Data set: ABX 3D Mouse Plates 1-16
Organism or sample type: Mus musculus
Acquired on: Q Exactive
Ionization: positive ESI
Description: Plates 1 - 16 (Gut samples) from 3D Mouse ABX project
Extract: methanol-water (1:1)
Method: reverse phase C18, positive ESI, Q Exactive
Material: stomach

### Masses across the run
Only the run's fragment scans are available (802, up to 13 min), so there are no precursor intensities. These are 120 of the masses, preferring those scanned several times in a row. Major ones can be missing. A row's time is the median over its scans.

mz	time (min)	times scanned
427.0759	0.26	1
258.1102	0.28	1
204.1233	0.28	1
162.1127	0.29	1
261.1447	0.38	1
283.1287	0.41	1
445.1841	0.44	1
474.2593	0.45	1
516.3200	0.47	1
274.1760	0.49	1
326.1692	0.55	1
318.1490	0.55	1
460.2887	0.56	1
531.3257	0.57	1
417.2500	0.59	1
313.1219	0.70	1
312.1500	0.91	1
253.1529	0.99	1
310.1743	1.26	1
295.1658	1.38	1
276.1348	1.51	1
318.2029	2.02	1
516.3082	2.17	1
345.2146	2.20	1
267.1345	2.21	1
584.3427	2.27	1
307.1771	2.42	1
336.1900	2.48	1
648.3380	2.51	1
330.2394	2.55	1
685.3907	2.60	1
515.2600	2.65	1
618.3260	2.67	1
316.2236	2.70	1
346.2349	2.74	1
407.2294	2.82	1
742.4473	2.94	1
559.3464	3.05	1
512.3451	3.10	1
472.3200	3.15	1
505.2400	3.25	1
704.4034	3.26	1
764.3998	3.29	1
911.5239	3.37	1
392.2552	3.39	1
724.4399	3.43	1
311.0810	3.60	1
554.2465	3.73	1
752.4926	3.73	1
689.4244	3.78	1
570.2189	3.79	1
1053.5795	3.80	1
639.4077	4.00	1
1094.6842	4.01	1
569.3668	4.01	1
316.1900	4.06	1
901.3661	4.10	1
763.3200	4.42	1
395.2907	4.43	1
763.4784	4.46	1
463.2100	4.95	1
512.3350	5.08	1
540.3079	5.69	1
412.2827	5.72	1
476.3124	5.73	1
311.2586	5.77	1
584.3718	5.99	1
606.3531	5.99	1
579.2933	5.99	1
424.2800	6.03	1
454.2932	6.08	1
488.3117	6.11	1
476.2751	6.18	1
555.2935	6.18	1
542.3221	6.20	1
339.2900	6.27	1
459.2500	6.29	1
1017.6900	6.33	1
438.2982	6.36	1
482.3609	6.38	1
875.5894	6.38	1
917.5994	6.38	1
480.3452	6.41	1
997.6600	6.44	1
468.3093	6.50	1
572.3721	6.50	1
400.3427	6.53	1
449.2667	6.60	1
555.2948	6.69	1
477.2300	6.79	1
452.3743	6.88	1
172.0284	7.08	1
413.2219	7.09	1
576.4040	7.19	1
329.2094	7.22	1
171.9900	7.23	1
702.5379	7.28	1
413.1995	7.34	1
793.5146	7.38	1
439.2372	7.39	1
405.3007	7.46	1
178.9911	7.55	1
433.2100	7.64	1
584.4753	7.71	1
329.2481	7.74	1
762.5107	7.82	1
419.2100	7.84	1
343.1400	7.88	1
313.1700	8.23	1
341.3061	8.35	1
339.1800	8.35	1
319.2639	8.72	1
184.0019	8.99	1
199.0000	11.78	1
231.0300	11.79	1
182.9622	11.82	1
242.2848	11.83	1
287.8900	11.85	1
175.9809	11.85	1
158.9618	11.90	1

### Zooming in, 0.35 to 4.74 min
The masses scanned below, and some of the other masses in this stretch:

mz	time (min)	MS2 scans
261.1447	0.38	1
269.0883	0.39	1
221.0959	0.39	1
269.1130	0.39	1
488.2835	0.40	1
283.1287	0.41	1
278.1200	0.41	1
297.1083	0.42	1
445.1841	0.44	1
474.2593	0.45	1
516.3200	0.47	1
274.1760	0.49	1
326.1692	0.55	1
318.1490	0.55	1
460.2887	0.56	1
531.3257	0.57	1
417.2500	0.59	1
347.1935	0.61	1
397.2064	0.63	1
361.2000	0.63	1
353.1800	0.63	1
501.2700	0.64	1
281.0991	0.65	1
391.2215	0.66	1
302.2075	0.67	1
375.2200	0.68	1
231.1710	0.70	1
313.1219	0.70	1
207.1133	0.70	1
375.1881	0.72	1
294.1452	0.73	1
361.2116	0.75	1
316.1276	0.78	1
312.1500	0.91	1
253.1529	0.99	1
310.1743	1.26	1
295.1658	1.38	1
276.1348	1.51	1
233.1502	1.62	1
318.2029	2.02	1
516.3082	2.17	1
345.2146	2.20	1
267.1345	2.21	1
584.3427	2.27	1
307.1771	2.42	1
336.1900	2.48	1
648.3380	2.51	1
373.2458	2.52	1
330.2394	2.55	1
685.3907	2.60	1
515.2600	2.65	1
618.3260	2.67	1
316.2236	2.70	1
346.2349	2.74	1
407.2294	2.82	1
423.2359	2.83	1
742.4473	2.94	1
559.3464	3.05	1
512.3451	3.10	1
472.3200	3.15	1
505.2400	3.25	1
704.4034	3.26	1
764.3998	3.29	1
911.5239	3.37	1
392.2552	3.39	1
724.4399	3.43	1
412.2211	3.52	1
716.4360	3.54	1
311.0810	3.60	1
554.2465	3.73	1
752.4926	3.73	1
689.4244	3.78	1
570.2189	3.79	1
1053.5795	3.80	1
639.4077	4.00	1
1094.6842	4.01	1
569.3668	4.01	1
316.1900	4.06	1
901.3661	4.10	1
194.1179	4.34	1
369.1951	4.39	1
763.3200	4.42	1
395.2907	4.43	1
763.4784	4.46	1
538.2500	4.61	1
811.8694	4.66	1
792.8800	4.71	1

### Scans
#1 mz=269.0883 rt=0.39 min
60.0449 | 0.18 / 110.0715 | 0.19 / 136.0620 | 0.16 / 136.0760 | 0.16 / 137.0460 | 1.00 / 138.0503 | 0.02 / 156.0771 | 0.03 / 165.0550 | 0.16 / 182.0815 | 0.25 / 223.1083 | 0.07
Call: [M+H]+ of C10H12N4O5, probably Inosine, O=c1nc[nH]c2c1ncn2C1OC(CO)C(O)C1O. Likely class: Purine nucleosides.
Fragment ions:
182.0815 C9H12NO3+
137.0460 C5H5N4O+ from *n1cnc2c(=O)nc[nH]c21
136.0760 C8H10NO+
110.0715 C5H8N3+
60.0449 C2H6NO+
Candidates for C10H12N4O5 [M+H]+, with the chance of each:
Inosine, O=c1nc[nH]c2c1ncn2C1OC(CO)C(O)C1O (75%)
Allopurinol riboside, OCC1OC(n2ncc3c(O)ncnc32)C(O)C1O (4%)
none of these (21%)

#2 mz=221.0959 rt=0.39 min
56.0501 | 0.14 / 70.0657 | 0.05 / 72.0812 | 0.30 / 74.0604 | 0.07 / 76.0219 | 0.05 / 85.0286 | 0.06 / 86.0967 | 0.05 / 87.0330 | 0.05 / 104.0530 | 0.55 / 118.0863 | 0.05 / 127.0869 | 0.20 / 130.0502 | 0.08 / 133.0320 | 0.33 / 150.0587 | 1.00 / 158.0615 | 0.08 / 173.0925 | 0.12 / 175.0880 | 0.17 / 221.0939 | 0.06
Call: [M+H]+ of C8H16N2O3S; a weak lead is Alanyl-methionine, CSCCC(NC(=O)C(C)N)C(=O)O or something close to it. Likely class: Carboxylic acids and derivatives.
Fragment ions:
221.0939 C8H17N2O3S+ precursor
173.0925 C7H13N2O3+
150.0587 C5H12NO2S+
133.0320 C5H9O2S+
130.0502 C5H8NO3+
127.0869 C6H11N2O+
118.0863 C5H12NO2+
104.0530 C4H10NS+
86.0967 C5H12N+
85.0286 C4H5O2+
76.0219 C2H6NS+
74.0604 C3H8NO+
72.0812 C4H10N+
70.0657 C4H8N+
56.0501 C3H6N+

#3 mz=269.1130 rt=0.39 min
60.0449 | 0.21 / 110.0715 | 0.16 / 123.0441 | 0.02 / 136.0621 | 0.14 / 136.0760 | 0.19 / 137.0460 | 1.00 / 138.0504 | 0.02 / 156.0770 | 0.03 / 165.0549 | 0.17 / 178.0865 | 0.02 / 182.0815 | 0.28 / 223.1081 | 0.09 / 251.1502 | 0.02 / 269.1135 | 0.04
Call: Best ion formula, uncertain: C12H17N2O5+.

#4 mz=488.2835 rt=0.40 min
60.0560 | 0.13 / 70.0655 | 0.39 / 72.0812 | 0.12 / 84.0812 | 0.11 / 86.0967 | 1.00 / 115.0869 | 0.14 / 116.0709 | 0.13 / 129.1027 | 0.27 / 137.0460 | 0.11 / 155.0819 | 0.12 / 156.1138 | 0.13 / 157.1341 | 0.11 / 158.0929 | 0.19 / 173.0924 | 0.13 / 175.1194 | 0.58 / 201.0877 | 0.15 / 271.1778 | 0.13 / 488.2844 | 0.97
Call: Likely formula C20H37N7O7 ([M+H]+, ion C20H38N7O7+). This scan alone may not settle the call.
Fragment ions:
488.2844 C20H38N7O7+ precursor
271.1778 C12H23N4O3+
201.0877 C8H13N2O4+
175.1194 C6H15N4O2+
173.0924 C7H13N2O3+
158.0929 C6H12N3O2+
157.1341 C8H17N2O+
156.1138 C7H14N3O+
155.0819 C7H11N2O2+
137.0460 C5H5N4O+
129.1027 C6H13N2O+
116.0709 C5H10NO2+
115.0869 C5H11N2O+
86.0967 C5H12N+
84.0812 C5H10N+
72.0812 C4H10N+
70.0655 C4H8N+

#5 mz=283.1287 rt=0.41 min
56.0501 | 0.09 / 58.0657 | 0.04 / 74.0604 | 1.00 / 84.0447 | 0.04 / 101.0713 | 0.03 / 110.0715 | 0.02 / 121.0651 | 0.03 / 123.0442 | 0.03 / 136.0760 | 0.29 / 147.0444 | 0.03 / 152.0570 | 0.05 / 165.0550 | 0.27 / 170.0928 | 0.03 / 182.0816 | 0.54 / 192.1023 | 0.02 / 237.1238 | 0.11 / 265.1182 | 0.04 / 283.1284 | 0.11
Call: [M+H]+ of C13H18N2O5; probably Thr-Tyr, CC(O)C(N)C(=O)NC(Cc1ccc(O)cc1)C(=O)O or a near isomer.
Fragment ions:
283.1284 C13H19N2O5+ precursor
265.1182 C13H17N2O4+
237.1238 C12H17N2O3+
182.0816 C9H12NO3+
165.0550 C9H9O3+
136.0760 C8H10NO+
74.0604 C3H8NO+
56.0501 C3H6N+

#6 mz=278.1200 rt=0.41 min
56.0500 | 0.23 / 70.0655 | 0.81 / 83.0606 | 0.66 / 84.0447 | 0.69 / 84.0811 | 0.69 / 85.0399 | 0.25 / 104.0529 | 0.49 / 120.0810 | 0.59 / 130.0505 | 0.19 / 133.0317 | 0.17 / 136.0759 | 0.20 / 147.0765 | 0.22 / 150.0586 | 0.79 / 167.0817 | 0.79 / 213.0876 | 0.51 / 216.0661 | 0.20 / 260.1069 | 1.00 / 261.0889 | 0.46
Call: Fragments with one fitting formula: 136.0759 C8H10NO+, 120.0810 C8H10N+, 84.0811 C5H10N+, 84.0447 C4H6NO+, 70.0655 C4H8N+, 56.0500 C3H6N+.

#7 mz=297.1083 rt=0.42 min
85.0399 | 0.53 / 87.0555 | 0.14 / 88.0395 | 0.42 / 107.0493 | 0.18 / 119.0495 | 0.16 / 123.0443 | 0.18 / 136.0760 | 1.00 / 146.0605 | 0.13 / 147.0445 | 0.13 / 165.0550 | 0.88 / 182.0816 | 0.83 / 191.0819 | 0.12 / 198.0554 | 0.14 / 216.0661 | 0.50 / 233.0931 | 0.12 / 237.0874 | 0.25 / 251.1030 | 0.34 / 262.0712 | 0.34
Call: [M+H]+ of C13H16N2O6; probably Aspartyltyrosine, NC(CC(=O)O)C(=O)NC(Cc1ccc(O)cc1)C(=O)O or a near isomer. Likely class: Carboxylic acids and derivatives.
Fragment ions:
262.0712 C13H12NO5+
251.1030 C12H15N2O4+
237.0874 C11H13N2O4+
233.0931 C12H13N2O3+
216.0661 C12H10NO3+
198.0554 C12H8NO2+
191.0819 C10H11N2O2+
182.0816 C9H12NO3+
165.0550 C9H9O3+
147.0445 C9H7O2+
146.0605 C9H8NO+
136.0760 C8H10NO+
123.0443 C7H7O2+
119.0495 C8H7O+
107.0493 C7H7O+
88.0395 C3H6NO2+
87.0555 C3H7N2O+
85.0399 C3H5N2O+

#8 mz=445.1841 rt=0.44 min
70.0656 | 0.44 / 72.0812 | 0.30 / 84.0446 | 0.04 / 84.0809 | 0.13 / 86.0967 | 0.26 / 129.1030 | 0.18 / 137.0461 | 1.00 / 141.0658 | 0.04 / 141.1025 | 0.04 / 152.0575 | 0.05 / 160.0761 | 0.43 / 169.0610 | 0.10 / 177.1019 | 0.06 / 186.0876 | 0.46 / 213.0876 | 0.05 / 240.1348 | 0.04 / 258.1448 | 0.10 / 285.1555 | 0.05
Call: Fragments with one fitting formula: 169.0610 C7H9N2O3+, 137.0461 C5H5N4O+, 129.1030 C6H13N2O+, 86.0967 C5H12N+, 84.0809 C5H10N+, 72.0812 C4H10N+, 70.0656 C4H8N+. Ranked ion formulas (unconfirmed): C20H25N6O6+ 0.12.

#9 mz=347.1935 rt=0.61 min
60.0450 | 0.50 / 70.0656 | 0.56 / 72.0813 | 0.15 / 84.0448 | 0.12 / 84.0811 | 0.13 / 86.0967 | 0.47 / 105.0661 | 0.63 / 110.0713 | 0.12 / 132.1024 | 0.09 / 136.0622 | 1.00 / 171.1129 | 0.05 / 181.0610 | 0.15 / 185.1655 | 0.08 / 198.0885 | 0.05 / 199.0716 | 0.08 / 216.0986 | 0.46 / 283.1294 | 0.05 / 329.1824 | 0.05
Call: Ion formula C14H27N4O6+; adduct and structure open.
Fragment ions:
329.1824 C14H25N4O5+
283.1294 C13H19N2O5+
216.0986 C8H14N3O4+
199.0716 C8H11N2O4+
198.0885 C8H12N3O3+
185.1655 C10H21N2O+
181.0610 C8H9N2O3+
171.1129 C8H15N2O2+
132.1024 C6H14NO2+
110.0713 C5H8N3+
105.0661 C3H9N2O2+
86.0967 C5H12N+
84.0811 C5H10N+
84.0448 C4H6NO+
72.0813 C4H10N+
70.0656 C4H8N+
60.0450 C2H6NO+

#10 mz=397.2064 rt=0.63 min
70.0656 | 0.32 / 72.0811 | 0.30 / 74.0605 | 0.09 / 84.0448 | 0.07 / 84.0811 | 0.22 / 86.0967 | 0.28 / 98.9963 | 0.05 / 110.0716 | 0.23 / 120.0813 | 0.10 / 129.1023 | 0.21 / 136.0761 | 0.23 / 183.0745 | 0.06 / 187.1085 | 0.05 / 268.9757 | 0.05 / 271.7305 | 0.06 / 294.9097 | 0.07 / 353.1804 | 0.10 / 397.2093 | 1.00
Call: Ranked ion formulas (unconfirmed): C22H29N4OS+ 0.58. Top candidate: [M+H]+ of C22H28N4OS. Assuming C22H29N4OS+: assigned product ions: 353.1804 C20H25N4S+, 136.0761 C8H10NO+, 129.1023 C6H13N2O+, 120.0813 C8H10N+, 110.0716 C5H8N3+, 86.0967 C5H12N+, 84.0811 C5H10N+, 84.0448 C4H6NO+, 74.0605 C3H8NO+, 72.0811 C4H10N+, 70.0656 C4H8N+.

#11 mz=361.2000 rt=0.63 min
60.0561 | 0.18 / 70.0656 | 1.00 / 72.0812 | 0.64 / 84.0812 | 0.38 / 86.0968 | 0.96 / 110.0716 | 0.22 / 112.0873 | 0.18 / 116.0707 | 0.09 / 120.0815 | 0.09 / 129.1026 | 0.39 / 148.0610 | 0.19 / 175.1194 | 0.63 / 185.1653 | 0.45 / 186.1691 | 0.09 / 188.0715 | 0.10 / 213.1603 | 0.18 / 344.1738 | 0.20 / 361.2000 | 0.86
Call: Best ion formula, uncertain: C17H25N6O3+. Likely class: Carboxylic acids and derivatives.
Fragment ions:
361.2000 C17H25N6O3+ precursor
344.1738 C17H22N5O3+
213.1603 C11H21N2O2+
188.0715 C11H10NO2+
185.1653 C10H21N2O+
175.1194 C6H15N4O2+
129.1026 C6H13N2O+
120.0815 C8H10N+
116.0707 C5H10NO2+
112.0873 C5H10N3+
110.0716 C5H8N3+
86.0968 C5H12N+
84.0812 C5H10N+
72.0812 C4H10N+
70.0656 C4H8N+
Candidates for C17H24N6O3 [M+H]+, with the chance of each:
N=C(N)NCCCC(N)C(=O)NC(Cc1c[nH]c2ccccc12)C(=O)O (39%)
tryptophylarginine, NC(N)=NCCCC(NC(=O)C(N)Cc1c[nH]c2ccccc12)C(=O)O (3%)
none of these (58%)

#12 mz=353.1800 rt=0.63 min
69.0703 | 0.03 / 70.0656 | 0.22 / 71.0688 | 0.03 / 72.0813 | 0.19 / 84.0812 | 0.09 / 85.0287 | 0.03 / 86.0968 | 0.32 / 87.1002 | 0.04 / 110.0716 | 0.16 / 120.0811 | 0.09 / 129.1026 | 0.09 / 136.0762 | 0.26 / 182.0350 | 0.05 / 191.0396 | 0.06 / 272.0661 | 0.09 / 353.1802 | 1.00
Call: Best ion formula, uncertain: C11H25N6O7+. May be an in-source fragment.
Fragment ions:
353.1802 C11H25N6O7+ precursor
136.0762 C8H10NO+
129.1026 C6H13N2O+
120.0811 C8H10N+
110.0716 C5H8N3+
86.0968 C5H12N+
85.0287 C4H5O2+
84.0812 C5H10N+
72.0813 C4H10N+
70.0656 C4H8N+
69.0703 C5H9+

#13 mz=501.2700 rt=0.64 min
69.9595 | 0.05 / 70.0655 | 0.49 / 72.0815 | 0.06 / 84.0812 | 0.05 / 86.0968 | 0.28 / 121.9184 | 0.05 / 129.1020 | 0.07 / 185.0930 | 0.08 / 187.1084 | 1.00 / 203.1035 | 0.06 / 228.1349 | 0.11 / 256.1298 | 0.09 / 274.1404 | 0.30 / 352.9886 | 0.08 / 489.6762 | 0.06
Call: Best ion formula, uncertain: C21H37N6O8+. Likely class: Polypeptides.
Fragment ions:
274.1404 C11H20N3O5+
256.1298 C11H18N3O4+
228.1349 C10H18N3O3+
187.1084 C8H15N2O3+
185.0930 C8H13N2O3+
129.1020 C6H13N2O+
86.0968 C5H12N+
84.0812 C5H10N+
72.0815 C4H10N+
70.0655 C4H8N+

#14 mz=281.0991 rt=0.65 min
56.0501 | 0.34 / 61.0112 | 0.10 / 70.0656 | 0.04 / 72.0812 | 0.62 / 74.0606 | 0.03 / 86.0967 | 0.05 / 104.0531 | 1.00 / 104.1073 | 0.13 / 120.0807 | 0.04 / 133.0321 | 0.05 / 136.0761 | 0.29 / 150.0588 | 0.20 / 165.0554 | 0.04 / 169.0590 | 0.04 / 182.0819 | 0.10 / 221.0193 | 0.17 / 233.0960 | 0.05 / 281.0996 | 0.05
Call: [M+H]+ of C10H20N2O3S2; a weak lead is H-met-met-oh, CSCCC(N)C(=O)NC(CCSC)C(=O)O or something close to it.
Fragment ions:
281.0996 C10H21N2O3S2+ precursor
233.0960 C9H17N2O3S+
150.0588 C5H12NO2S+
136.0761 C8H10NO+
133.0321 C5H9O2S+
120.0807 C8H10N+
104.1073 C5H14NO+
104.0531 C4H10NS+
86.0967 C5H12N+
72.0812 C4H10N+
61.0112 C2H5S+
56.0501 C3H6N+

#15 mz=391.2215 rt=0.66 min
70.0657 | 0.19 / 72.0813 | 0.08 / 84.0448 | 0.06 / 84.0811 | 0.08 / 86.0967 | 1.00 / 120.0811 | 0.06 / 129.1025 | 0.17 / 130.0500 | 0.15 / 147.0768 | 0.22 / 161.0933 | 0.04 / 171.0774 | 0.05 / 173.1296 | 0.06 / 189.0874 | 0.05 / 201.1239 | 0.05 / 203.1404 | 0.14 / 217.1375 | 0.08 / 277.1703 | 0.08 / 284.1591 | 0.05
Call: Fragments with one fitting formula: 147.0768 C5H11N2O3+, 130.0500 C5H8NO3+, 129.1025 C6H13N2O+, 120.0811 C8H10N+, 86.0967 C5H12N+, 84.0811 C5H10N+, 84.0448 C4H6NO+, 72.0813 C4H10N+, 70.0657 C4H8N+.

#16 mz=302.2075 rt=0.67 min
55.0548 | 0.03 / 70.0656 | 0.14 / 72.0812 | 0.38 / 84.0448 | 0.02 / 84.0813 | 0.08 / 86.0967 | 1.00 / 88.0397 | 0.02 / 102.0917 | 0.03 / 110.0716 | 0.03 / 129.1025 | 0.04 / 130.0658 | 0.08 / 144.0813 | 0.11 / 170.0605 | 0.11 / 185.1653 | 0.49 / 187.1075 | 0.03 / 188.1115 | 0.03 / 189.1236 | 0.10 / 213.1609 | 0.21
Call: [M+H]+ of C14H27N3O4; a weak lead is Ile-Val-Ala, CCC(C)C(N)C(=O)NC(C(=O)NC(C)C(=O)O)C(C)C or something close to it.
Fragment ions:
213.1609 C11H21N2O2+
189.1236 C8H17N2O3+
185.1653 C10H21N2O+
144.0813 C10H10N+
130.0658 C9H8N+
129.1025 C6H13N2O+
86.0967 C5H12N+
84.0813 C5H10N+
72.0812 C4H10N+
70.0656 C4H8N+
Candidates for C14H27N3O4 [M+H]+, with the chance of each:
Ile-Val-Ala, CCC(C)C(N)C(=O)NC(C(=O)NC(C)C(=O)O)C(C)C (24%)
Val-Ile-Ala, CCC(C)C(NC(=O)C(N)C(C)C)C(=O)NC(C)C(=O)O (4%)
Leu-Val-Ala, CC(C)CC(N)C(=O)NC(C(=O)NC(C)C(=O)O)C(C)C (3%)
none of these (69%)

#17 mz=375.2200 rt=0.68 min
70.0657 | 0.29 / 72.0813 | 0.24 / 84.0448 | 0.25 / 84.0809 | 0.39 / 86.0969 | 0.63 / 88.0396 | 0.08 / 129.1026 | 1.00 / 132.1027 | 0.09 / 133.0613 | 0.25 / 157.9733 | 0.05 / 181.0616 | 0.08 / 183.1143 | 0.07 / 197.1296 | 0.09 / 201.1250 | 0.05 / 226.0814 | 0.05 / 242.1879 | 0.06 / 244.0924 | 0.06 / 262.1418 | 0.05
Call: Fragments with one fitting formula: 132.1027 C6H14NO2+, 129.1026 C6H13N2O+, 88.0396 C3H6NO2+, 86.0969 C5H12N+, 84.0809 C5H10N+, 84.0448 C4H6NO+, 72.0813 C4H10N+, 70.0657 C4H8N+.

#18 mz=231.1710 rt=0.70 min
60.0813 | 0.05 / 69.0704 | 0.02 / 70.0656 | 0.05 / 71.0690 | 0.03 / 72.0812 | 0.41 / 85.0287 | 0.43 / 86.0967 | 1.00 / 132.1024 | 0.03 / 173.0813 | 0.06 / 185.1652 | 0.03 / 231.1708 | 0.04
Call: Likely formula C11H22N2O3 ([M+H]+, ion C11H23N2O3+). Likely class: Carboxylic acids and derivatives.
Fragment ions:
231.1708 C11H23N2O3+ precursor
86.0967 C5H12N+
85.0287 C4H5O2+
72.0812 C4H10N+
70.0656 C4H8N+
60.0813 C3H10N+
Candidates for C11H22N2O3 [M+H]+, with the chance of each:
H-Ile-Val-OH, CCC(C)C(N)C(=O)NC(C(=O)O)C(C)C (11%)
Leucylvaline, CC(C)CC(N)C(=O)NC(C(=O)O)C(C)C (5%)
none of these (84%)

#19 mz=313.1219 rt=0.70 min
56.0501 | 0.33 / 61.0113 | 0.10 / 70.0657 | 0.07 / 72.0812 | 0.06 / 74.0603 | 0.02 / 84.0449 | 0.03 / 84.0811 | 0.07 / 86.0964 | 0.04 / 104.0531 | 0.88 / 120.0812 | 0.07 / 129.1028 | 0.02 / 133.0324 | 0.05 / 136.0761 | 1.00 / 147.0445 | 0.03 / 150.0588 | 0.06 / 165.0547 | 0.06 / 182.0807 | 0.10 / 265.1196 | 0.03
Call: [M+H]+ of C14H20N2O4S; probably Methionyl-tyrosine, CSCCC(N)C(=O)NC(Cc1ccc(O)cc1)C(=O)O or a near isomer. Likely class: Carboxylic acids and derivatives.
Fragment ions:
182.0807 C9H12NO3+
165.0547 C9H9O3+
150.0588 C5H12NO2S+
136.0761 C8H10NO+
133.0324 C5H9O2S+
120.0812 C8H10N+
104.0531 C4H10NS+
86.0964 C5H12N+
84.0811 C5H10N+
72.0812 C4H10N+
70.0657 C4H8N+
61.0113 C2H5S+
56.0501 C3H6N+

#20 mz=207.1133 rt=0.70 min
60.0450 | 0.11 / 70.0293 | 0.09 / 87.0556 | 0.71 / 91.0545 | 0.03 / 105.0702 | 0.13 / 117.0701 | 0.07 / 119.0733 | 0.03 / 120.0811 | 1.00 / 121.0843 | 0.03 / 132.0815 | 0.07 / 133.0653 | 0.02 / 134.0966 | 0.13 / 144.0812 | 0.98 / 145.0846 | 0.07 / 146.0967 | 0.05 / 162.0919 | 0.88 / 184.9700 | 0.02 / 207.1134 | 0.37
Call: Likely formula C11H14N2O2 ([M+H]+, ion C11H15N2O2+).
Fragment ions:
207.1134 C11H15N2O2+ precursor
162.0919 C10H12NO+
146.0967 C10H12N+
144.0812 C10H10N+
134.0966 C9H12N+
132.0815 C9H10N+
120.0811 C8H10N+
117.0701 C9H9+
105.0702 C8H9+
87.0556 C3H7N2O+
70.0293 C3H4NO+
60.0450 C2H6NO+
Candidates for C11H14N2O2 [M+H]+, with the chance of each:
NC(=O)C1COC(c2ccccc2)CN1 (in silico) (14%)
none of these (86%)

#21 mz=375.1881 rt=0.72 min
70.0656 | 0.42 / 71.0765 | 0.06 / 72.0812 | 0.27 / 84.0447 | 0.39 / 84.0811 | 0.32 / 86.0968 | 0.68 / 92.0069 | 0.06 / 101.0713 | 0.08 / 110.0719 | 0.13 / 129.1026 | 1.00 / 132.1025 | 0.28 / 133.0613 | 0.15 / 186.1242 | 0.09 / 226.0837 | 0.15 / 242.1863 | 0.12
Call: Likely formula C15H26N4O7 ([M+H]+, ion C15H27N4O7+). This scan alone may not settle the call.
Fragment ions:
242.1863 C12H24N3O2+
186.1242 C8H16N3O2+
133.0613 C4H9N2O3+
132.1025 C6H14NO2+
129.1026 C6H13N2O+
110.0719 C5H8N3+
101.0713 C4H9N2O+
86.0968 C5H12N+
84.0811 C5H10N+
84.0447 C4H6NO+
72.0812 C4H10N+
70.0656 C4H8N+
Candidates for C15H26N4O7 [M+H]+, with the chance of each:
Asn-Glu-Ile, CCC(C)C(NC(=O)C(CCC(=O)O)NC(=O)C(N)CC(N)=O)C(=O)O (6%)
Asn-Glu-Leu, CC(C)CC(NC(=O)C(CCC(=O)O)NC(=O)C(N)CC(N)=O)C(=O)O (5%)
none of these (89%)

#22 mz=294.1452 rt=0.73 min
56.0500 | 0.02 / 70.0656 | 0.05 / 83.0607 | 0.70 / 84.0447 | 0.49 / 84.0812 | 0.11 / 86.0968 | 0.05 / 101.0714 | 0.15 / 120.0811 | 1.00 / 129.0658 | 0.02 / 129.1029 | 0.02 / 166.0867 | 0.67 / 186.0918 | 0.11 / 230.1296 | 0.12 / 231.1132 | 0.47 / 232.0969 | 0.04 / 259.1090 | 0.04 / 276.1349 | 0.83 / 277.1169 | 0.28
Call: [M+H]+ of C14H19N3O4; a weak lead is Gln-Phe, NC(=O)CCC(N)C(=O)NC(Cc1ccccc1)C(=O)O or something close to it.
Fragment ions:
276.1349 C14H18N3O3+
259.1090 C14H15N2O3+
231.1132 C13H15N2O2+
230.1296 C13H16N3O+
186.0918 C12H12NO+
166.0867 C9H12NO2+
120.0811 C8H10N+
101.0714 C4H9N2O+
86.0968 C5H12N+
84.0812 C5H10N+
84.0447 C4H6NO+
83.0607 C4H7N2+
70.0656 C4H8N+

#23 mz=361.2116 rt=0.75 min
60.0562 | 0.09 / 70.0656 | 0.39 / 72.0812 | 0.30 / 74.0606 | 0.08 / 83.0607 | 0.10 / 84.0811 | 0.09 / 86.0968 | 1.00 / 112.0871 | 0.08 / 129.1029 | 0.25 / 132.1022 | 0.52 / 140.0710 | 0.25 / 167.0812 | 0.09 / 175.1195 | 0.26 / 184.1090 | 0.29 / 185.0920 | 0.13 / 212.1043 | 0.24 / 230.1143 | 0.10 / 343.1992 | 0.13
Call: Ranked ion formulas (unconfirmed): C20H29N2O4+ 0.68. Top candidate: [M+H]+ of C20H28N2O4. Assuming C20H29N2O4+: assigned ions: 185.0920 C8H13N2O3+, 167.0812 C8H11N2O2+, 140.0710 C7H10NO2+, 132.1022 C6H14NO2+, 129.1029 C6H13N2O+, 86.0968 C5H12N+, 84.0811 C5H10N+, 83.0607 C4H7N2+, 74.0606 C3H8NO+, 72.0812 C4H10N+, 70.0656 C4H8N+.

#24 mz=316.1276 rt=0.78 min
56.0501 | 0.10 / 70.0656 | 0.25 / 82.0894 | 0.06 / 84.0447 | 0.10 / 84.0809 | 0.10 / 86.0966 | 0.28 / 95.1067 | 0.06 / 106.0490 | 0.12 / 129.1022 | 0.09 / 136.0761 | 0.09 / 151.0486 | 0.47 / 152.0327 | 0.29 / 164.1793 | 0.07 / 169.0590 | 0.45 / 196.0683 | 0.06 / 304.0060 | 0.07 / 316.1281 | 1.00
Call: Comes out with scan 22, and the two masses fit one molecule, C14H19N3O4, as [M+H]+ there and [M+Na]+ here. Without that clue: [M+Na]+ of C14H19N3O4; probably Phe-Gln, NC(=O)CCC(NC(=O)C(N)Cc1ccccc1)C(=O)O or a near isomer. Likely class: Carboxylic acids and derivatives.
Fragment ions:
316.1281 C14H19N3NaO4+ precursor
169.0590 C5H10N2NaO3+
152.0327 C5H7NNaO3+
151.0486 C5H8N2NaO2+
136.0761 C8H10NO+
129.1022 C6H13N2O+
86.0966 C5H12N+
84.0809 C5H10N+
84.0447 C4H6NO+
70.0656 C4H8N+
56.0501 C3H6N+

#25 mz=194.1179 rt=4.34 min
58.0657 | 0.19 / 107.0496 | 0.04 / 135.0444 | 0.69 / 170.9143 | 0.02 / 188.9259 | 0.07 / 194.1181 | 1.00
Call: [M]+ of C11H16NO2; best candidate, uncertain: (4-carboxyphenyl)methyl-trimethylazanium, C[N+](C)(C)Cc1ccc(C(=O)O)cc1.
Fragment ions:
194.1181 C11H16NO2+ precursor
135.0444 C8H7O2+
107.0496 C7H7O+
58.0657 C3H8N+
Candidates for C11H16NO2 [M]+, with the chance of each:
(4-carboxyphenyl)methyl-trimethylazanium, C[N+](C)(C)Cc1ccc(C(=O)O)cc1 (57%)
(3-carboxyphenyl)methyl-trimethylazanium, C[N+](C)(C)Cc1cccc(C(=O)O)c1 (6%)
none of these (37%)

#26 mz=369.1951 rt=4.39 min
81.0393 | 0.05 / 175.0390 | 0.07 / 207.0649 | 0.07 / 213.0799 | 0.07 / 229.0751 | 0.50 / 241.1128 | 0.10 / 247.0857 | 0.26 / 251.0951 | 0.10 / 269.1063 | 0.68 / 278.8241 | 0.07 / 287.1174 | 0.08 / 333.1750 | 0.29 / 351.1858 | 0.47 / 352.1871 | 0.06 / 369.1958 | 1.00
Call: Best ion formula, uncertain: C17H29N4O3S+. This scan alone may not settle the call.
Fragment ions:
369.1958 C17H29N4O3S+ precursor
351.1858 C17H27N4O2S+
333.1750 C17H25N4OS+
287.1174 C11H19N4O3S+
269.1063 C11H17N4O2S+
247.0857 C8H15N4O3S+
241.1128 C10H17N4OS+
229.0751 C8H13N4O2S+
207.0649 C9H9N3O3+•
175.0390 C10H7O3+

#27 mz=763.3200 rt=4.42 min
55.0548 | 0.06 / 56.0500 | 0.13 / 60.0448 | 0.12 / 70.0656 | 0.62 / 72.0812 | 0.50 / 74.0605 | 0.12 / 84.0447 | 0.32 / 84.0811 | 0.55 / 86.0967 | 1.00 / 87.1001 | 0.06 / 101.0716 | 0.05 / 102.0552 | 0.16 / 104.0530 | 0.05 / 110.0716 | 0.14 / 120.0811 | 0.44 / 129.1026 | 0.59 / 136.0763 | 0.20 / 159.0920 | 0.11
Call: Fragments with one fitting formula: 159.0920 C10H11N2+, 136.0763 C8H10NO+, 129.1026 C6H13N2O+, 120.0811 C8H10N+, 110.0716 C5H8N3+, 102.0552 C4H8NO2+, 101.0716 C4H9N2O+, 86.0967 C5H12N+, 84.0811 C5H10N+, 84.0447 C4H6NO+, 74.0605 C3H8NO+, 72.0812 C4H10N+, 70.0656 C4H8N+, 60.0448 C2H6NO+, 56.0500 C3H6N+, 55.0548 C4H7+.

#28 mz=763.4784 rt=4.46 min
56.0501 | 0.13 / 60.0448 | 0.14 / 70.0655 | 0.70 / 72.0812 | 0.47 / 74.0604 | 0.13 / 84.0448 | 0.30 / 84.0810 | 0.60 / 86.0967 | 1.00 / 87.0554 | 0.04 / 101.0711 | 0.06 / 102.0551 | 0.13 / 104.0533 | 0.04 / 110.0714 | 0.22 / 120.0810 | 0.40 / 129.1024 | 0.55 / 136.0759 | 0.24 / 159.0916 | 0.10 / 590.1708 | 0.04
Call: Fragments with one fitting formula: 159.0916 C10H11N2+, 136.0759 C8H10NO+, 129.1024 C6H13N2O+, 120.0810 C8H10N+, 110.0714 C5H8N3+, 102.0551 C4H8NO2+, 101.0711 C4H9N2O+, 86.0967 C5H12N+, 84.0810 C5H10N+, 84.0448 C4H6NO+, 74.0604 C3H8NO+, 72.0812 C4H10N+, 70.0655 C4H8N+, 60.0448 C2H6NO+, 56.0501 C3H6N+.

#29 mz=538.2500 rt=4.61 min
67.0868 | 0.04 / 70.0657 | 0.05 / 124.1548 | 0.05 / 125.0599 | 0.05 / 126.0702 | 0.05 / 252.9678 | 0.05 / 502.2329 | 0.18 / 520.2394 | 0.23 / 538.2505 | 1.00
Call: Precursor loses H2O to 520.2394. Fragments with one fitting formula: 125.0599 C7H9O2+, 70.0657 C4H8N+.

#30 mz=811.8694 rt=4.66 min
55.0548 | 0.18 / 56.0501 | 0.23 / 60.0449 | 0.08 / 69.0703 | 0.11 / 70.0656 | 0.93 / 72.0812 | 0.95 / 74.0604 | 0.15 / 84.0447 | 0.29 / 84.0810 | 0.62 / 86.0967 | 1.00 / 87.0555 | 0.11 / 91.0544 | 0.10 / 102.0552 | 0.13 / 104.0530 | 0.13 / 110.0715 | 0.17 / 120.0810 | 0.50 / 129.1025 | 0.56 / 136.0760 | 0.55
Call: Fragments with one fitting formula: 136.0760 C8H10NO+, 129.1025 C6H13N2O+, 120.0810 C8H10N+, 110.0715 C5H8N3+, 102.0552 C4H8NO2+, 91.0544 C7H7+, 87.0555 C3H7N2O+, 86.0967 C5H12N+, 84.0810 C5H10N+, 84.0447 C4H6NO+, 74.0604 C3H8NO+, 72.0812 C4H10N+, 70.0656 C4H8N+, 69.0703 C5H9+, 60.0449 C2H6NO+, 56.0501 C3H6N+, 55.0548 C4H7+.

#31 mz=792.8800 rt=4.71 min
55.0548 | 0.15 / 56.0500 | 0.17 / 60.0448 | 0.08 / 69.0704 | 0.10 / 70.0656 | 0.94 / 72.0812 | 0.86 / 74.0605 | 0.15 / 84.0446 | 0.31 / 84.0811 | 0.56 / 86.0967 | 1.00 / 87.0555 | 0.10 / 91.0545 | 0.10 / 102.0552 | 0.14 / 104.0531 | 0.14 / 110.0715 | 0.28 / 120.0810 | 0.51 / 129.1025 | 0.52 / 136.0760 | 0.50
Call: Fragments with one fitting formula: 136.0760 C8H10NO+, 129.1025 C6H13N2O+, 120.0810 C8H10N+, 110.0715 C5H8N3+, 102.0552 C4H8NO2+, 91.0545 C7H7+, 87.0555 C3H7N2O+, 86.0967 C5H12N+, 84.0811 C5H10N+, 84.0446 C4H6NO+, 74.0605 C3H8NO+, 72.0812 C4H10N+, 70.0656 C4H8N+, 69.0704 C5H9+, 60.0448 C2H6NO+, 56.0500 C3H6N+, 55.0548 C4H7+.

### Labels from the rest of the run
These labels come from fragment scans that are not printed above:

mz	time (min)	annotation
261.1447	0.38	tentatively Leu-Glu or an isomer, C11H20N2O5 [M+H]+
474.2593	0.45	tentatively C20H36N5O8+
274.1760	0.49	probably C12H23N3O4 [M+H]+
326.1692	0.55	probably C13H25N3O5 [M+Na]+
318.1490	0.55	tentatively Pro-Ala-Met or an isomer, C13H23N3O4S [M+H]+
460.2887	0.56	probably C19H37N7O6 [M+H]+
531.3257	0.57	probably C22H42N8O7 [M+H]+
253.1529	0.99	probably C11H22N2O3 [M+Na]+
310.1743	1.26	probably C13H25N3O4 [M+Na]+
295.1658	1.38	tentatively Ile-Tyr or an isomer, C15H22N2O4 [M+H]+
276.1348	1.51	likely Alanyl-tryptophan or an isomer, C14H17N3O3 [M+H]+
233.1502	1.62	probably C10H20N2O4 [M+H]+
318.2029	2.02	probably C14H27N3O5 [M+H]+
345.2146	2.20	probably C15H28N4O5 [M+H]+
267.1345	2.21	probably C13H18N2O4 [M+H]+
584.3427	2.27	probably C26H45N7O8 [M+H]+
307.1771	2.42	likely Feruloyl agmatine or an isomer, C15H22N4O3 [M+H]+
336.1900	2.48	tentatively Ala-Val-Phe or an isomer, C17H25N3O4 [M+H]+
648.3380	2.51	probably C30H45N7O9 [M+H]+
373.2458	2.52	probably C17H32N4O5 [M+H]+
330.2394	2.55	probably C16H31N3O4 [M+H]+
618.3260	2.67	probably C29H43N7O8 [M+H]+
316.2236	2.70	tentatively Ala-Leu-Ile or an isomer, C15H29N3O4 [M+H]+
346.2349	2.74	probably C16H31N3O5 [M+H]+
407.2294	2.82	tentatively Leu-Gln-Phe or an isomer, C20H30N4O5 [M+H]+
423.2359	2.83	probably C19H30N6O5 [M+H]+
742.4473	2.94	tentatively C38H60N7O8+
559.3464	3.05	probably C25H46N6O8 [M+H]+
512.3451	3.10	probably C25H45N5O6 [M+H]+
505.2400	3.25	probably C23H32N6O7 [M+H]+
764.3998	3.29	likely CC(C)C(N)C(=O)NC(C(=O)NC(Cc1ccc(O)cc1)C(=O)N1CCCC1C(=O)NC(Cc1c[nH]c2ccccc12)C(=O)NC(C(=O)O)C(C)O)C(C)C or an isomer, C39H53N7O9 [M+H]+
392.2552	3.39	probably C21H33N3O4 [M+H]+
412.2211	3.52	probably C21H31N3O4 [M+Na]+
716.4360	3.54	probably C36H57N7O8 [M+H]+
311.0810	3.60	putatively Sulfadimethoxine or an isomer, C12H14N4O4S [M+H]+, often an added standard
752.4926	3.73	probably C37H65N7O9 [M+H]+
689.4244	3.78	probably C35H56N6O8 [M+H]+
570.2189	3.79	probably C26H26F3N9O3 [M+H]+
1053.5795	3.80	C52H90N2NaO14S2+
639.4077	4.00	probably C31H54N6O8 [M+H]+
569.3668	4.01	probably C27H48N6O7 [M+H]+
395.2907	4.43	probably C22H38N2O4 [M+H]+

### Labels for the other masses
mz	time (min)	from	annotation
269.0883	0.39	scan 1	likely Inosine, C10H12N4O5 [M+H]+
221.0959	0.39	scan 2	tentatively Alanyl-methionine or an isomer, C8H16N2O3S [M+H]+
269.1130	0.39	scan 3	tentatively C12H17N2O5+
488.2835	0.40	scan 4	probably C20H37N7O7 [M+H]+
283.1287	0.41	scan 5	likely Thr-Tyr or an isomer, C13H18N2O5 [M+H]+
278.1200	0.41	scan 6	unlabelled
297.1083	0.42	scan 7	likely Aspartyltyrosine or an isomer, C13H16N2O6 [M+H]+
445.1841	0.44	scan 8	unlabelled
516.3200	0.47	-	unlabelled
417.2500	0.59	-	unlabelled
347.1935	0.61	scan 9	C14H27N4O6+
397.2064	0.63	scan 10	unlabelled
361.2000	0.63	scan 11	tentatively C17H25N6O3+
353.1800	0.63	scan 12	tentatively C11H25N6O7+
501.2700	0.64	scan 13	tentatively C21H37N6O8+
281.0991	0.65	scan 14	tentatively H-met-met-oh or an isomer, C10H20N2O3S2 [M+H]+
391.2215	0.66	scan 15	unlabelled
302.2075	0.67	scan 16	tentatively Ile-Val-Ala or an isomer, C14H27N3O4 [M+H]+
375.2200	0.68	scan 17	unlabelled
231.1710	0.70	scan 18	probably C11H22N2O3 [M+H]+
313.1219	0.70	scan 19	likely Methionyl-tyrosine or an isomer, C14H20N2O4S [M+H]+
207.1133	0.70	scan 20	probably C11H14N2O2 [M+H]+
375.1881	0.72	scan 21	probably C15H26N4O7 [M+H]+
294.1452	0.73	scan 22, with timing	tentatively Gln-Phe or an isomer, C14H19N3O4 [M+H]+, though it may just be [M+H]+ of the molecule that gives 316.1276 (likely Phe-Gln or an isomer)
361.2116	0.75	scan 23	unlabelled
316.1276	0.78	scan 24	likely Phe-Gln or an isomer, C14H19N3O4 [M+Na]+
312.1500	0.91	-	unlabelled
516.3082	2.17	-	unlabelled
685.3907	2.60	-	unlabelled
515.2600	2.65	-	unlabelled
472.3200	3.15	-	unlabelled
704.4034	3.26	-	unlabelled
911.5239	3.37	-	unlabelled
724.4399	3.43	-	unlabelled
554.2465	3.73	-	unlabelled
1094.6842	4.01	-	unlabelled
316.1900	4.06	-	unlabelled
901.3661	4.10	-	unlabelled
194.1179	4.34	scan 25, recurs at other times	tentatively (4-carboxyphenyl)methyl-trimethylazanium, C11H16NO2 [M]+, usually a lab contaminant (perhaps background, or a peak's tail)
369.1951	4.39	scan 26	tentatively C17H29N4O3S+
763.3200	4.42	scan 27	unlabelled
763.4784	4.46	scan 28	unlabelled
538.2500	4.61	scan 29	unlabelled
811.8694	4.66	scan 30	unlabelled
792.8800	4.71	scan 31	unlabelled